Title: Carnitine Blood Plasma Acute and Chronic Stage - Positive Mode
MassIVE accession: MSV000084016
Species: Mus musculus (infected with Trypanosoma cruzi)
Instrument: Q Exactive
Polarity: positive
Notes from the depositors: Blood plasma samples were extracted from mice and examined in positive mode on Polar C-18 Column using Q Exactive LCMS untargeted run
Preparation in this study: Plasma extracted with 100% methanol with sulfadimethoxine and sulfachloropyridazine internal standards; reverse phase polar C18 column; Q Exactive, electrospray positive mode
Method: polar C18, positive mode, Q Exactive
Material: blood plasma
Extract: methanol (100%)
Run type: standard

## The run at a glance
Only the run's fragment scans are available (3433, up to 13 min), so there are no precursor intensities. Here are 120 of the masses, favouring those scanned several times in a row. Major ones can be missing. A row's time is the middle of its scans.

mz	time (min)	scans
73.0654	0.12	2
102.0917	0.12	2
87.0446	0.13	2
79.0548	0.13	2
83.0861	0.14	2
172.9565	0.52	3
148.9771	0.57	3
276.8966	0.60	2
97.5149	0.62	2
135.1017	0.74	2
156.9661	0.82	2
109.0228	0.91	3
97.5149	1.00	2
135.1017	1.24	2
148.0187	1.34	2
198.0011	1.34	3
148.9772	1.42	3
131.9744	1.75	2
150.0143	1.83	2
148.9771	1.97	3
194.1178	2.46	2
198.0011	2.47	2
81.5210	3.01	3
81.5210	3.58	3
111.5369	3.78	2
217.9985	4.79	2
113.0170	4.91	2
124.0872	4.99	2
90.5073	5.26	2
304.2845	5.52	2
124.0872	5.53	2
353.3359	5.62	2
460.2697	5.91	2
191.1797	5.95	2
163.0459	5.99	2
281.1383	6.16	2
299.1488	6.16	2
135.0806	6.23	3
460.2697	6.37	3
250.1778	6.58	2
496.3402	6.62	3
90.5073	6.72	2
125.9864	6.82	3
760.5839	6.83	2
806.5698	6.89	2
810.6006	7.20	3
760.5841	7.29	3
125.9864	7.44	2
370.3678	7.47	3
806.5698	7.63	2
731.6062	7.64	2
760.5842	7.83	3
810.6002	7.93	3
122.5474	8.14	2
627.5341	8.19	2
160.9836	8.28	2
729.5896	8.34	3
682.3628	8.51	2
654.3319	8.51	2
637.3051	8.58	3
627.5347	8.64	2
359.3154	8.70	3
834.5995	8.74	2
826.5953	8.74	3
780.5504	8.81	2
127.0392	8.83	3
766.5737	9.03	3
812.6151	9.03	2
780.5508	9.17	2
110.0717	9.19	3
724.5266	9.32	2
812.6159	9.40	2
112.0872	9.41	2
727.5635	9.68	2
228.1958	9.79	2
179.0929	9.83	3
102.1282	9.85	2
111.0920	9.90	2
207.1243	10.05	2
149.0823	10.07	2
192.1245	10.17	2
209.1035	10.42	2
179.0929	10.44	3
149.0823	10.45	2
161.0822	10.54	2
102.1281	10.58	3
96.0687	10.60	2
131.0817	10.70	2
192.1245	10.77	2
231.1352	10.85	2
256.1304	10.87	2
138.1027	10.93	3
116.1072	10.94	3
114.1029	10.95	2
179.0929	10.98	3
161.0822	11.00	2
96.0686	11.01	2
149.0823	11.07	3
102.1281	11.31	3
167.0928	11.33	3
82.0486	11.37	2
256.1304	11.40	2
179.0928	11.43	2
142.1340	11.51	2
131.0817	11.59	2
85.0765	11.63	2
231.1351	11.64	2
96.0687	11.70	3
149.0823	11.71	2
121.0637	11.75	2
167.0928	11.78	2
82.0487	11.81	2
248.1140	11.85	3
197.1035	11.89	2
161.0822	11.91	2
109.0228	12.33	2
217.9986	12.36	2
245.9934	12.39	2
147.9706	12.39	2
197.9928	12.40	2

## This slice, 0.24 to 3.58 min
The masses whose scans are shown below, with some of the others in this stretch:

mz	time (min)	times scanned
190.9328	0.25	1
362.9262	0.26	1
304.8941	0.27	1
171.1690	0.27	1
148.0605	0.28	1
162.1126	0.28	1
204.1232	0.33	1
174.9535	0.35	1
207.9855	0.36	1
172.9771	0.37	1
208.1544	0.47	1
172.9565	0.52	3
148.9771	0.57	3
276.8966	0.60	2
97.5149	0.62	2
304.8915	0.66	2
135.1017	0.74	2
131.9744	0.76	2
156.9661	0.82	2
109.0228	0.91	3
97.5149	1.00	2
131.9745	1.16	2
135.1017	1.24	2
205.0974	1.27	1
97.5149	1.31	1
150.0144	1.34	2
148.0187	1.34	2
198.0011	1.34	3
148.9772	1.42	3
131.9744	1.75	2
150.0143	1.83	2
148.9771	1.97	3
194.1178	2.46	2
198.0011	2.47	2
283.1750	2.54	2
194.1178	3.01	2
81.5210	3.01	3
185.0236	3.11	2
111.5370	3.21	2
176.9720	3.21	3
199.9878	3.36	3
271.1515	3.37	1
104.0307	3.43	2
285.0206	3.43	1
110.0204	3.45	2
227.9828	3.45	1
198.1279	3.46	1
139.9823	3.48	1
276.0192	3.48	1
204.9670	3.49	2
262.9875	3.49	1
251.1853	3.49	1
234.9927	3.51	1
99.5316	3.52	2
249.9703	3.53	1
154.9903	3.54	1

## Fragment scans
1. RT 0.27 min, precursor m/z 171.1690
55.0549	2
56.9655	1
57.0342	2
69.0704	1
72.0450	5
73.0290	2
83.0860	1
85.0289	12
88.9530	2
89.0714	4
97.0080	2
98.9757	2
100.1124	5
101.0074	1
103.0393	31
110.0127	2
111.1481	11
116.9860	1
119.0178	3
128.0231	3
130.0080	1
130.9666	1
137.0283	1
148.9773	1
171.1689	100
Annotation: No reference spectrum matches. Formula: undetermined. Mass differences fit C2H4O2 to 111.1481.

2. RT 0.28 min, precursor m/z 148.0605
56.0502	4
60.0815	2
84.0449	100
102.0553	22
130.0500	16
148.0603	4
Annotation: [M+H]+, C5H9NO4, NC(CCC(=O)O)C(=O)O, glutamic acid [level 2] Regioisomers cannot be ruled out by MS2. Compound class: Organic acids and derivatives > Carboxylic acids and derivatives.

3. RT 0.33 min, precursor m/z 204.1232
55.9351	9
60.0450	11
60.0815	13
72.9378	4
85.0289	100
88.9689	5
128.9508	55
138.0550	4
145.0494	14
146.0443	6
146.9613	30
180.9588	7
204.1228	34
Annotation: Ion formula C9H18NO4+; adduct and structure open. Likely class: Carboxylic acids and derivatives. This scan alone may not settle the call.

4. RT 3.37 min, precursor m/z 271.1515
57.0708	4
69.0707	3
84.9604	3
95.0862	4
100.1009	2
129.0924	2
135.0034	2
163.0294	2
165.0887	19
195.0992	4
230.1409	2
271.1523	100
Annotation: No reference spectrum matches. Tentative formulas, best first: C12H24NaO5+, score 0.10. Low-mass fragments fit 95.0862 C7H11+, 69.0707 C5H9+, 57.0708 C4H9+.

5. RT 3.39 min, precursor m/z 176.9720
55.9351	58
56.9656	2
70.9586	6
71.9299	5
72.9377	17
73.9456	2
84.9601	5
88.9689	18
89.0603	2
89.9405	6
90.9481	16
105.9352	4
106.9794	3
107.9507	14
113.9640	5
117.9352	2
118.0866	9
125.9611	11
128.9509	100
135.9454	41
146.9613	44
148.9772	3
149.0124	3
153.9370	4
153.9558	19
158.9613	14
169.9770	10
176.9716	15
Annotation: Reads as inorganic or metal-containing ion.

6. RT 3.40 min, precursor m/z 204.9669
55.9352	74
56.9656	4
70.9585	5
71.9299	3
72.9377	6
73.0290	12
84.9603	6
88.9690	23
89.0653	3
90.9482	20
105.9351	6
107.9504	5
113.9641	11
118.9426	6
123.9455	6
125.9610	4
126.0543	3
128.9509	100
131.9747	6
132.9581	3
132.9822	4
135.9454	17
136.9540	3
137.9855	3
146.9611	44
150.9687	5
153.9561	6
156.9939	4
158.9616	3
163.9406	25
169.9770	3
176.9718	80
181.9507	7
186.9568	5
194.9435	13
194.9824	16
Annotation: Reads as inorganic or metal-containing ion.

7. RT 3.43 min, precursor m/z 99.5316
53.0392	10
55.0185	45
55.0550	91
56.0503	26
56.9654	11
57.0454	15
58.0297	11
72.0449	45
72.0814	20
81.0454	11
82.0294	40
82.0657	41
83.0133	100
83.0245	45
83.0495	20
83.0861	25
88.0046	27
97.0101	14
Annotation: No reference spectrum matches. Formula: undetermined.

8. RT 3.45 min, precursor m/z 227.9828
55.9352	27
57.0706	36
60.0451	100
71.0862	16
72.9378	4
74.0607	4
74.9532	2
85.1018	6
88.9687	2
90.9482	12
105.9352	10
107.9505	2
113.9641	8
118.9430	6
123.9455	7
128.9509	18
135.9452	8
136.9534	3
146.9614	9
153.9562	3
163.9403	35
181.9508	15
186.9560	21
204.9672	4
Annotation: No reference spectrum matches. Formula: undetermined. Low-mass fragments fit 60.0451 C2H6NO+.

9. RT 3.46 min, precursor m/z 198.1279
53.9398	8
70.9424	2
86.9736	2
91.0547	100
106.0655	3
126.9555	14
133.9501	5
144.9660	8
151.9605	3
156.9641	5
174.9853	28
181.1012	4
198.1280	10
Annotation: Ion formula C14H16N+; adduct and structure open. Likely class: Benzene and substituted derivatives. This scan alone may not settle the call.

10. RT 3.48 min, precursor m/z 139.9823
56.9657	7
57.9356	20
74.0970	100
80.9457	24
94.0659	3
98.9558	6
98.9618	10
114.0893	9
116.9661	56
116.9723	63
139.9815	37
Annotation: Reads as inorganic or metal-containing ion.

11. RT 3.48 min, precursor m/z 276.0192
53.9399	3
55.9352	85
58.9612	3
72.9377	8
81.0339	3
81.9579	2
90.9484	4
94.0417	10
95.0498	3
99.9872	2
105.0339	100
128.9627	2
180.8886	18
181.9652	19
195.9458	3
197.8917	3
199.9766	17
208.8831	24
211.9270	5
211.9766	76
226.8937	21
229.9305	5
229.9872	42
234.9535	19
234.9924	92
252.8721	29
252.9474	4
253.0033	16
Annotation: Reads as inorganic or metal-containing ion.

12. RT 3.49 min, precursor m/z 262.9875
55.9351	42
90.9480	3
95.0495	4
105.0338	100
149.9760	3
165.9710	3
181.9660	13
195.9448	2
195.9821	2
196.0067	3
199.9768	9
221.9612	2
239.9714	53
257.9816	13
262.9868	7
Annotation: Reads as inorganic or metal-containing ion.

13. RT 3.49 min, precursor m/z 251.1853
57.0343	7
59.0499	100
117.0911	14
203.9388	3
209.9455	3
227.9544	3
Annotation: Peaks explained: 117.0911 C6H13O2+, 59.0499 C3H7O+. Tentatively Tetrapropylene glycol, CC(O)COC(C)COC(C)COC(C)CO (C12H26O5, [M+H]+). Likely class: Organooxygen compounds.
Structure candidates for C12H26O5 [M+H]+, most likely first: Tetrapropylene glycol, CC(O)COC(C)COC(C)COC(C)CO, p=52%; CC(O)COCC(C)OC(C)COCC(C)O, p=7%; 1-[2-[2-(2-hydroxypropoxy)propoxy]propoxy]propan-2-ol, CC(O)COCC(C)OCC(C)OCC(C)O, p=6%; 3-[3-[3-(3-hydroxypropoxy)propoxy]propoxy]propan-1-ol, OCCCOCCCOCCCOCCCO, p=4%; other, p=31%

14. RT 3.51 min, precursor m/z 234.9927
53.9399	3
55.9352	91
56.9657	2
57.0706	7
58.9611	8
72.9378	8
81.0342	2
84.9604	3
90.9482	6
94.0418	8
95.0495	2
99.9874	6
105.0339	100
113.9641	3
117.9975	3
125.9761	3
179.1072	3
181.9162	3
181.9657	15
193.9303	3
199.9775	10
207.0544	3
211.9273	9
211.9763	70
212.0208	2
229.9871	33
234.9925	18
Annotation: Reads as inorganic or metal-containing ion.

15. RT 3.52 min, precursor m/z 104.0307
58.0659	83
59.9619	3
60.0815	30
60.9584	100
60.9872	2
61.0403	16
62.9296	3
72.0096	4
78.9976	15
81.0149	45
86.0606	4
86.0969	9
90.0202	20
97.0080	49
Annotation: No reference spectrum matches. Formula: undetermined.

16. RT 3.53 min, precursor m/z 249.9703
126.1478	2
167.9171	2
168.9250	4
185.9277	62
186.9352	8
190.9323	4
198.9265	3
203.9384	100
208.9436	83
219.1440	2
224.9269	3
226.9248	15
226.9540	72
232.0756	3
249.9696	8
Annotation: Reads as inorganic or metal-containing ion.

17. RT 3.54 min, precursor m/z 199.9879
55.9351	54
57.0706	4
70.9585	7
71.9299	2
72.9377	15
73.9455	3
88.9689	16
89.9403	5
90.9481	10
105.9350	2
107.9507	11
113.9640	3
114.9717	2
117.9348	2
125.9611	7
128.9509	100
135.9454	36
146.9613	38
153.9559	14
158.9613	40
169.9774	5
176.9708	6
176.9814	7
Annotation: Reads as inorganic or metal-containing ion.

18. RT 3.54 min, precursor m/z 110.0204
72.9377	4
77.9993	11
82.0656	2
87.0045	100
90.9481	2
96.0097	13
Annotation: Reads as inorganic or metal-containing ion. This scan alone may not settle the call.

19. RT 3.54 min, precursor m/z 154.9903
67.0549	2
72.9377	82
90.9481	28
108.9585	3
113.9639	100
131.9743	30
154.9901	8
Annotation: Reads as inorganic or metal-containing ion.

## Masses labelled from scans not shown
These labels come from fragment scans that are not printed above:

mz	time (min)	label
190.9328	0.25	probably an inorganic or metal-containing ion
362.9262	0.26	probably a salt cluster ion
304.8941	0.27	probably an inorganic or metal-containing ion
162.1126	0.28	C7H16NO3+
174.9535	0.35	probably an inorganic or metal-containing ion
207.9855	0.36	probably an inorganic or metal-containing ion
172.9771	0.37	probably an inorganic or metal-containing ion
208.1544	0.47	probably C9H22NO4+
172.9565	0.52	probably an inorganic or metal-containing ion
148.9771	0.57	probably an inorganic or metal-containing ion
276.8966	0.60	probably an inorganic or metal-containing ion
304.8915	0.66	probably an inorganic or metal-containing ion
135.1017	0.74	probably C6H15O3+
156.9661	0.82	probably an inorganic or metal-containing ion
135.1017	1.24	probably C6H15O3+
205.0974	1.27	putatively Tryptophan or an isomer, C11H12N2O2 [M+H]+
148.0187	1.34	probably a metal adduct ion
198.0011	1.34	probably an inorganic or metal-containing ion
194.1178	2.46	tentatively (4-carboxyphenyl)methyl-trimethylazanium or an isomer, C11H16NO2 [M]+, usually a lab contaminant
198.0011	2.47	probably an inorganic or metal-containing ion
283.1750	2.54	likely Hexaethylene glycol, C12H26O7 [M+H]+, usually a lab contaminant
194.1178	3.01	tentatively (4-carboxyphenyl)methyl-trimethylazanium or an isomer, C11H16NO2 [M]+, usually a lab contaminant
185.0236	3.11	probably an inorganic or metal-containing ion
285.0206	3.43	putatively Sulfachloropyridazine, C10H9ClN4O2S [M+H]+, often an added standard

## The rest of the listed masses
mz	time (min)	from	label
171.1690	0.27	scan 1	unlabelled
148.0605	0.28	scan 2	putatively glutamic acid, C5H9NO4 [M+H]+
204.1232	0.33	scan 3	probably C9H18NO4+
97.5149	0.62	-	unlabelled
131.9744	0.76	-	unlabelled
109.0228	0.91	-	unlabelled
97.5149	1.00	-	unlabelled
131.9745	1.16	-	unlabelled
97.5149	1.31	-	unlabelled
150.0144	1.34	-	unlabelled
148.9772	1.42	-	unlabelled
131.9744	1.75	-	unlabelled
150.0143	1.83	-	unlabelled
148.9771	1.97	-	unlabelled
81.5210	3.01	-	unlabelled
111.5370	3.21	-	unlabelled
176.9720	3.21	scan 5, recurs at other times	probably an inorganic or metal-containing ion (perhaps background, or a peak's tail)
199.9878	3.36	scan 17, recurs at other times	probably an inorganic or metal-containing ion (perhaps background, or a peak's tail)
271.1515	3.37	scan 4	unlabelled
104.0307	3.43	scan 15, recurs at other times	unlabelled (perhaps background, or a peak's tail)
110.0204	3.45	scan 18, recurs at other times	probably an inorganic or metal-containing ion (perhaps background, or a peak's tail)
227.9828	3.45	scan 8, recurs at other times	unlabelled (perhaps background, or a peak's tail)
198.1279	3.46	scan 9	probably C14H16N+
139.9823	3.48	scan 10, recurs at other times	probably an inorganic or metal-containing ion (perhaps background, or a peak's tail)
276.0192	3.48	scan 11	probably an inorganic or metal-containing ion
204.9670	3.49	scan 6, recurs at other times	probably an inorganic or metal-containing ion (perhaps background, or a peak's tail)
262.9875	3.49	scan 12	probably an inorganic or metal-containing ion
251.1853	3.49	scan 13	tentatively Tetrapropylene glycol, C12H26O5 [M+H]+, usually a lab contaminant
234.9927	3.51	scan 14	probably an inorganic or metal-containing ion
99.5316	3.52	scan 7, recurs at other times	unlabelled (perhaps background, or a peak's tail)
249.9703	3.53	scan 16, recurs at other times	probably an inorganic or metal-containing ion (perhaps background, or a peak's tail)
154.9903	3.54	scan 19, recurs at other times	probably an inorganic or metal-containing ion (perhaps background, or a peak's tail)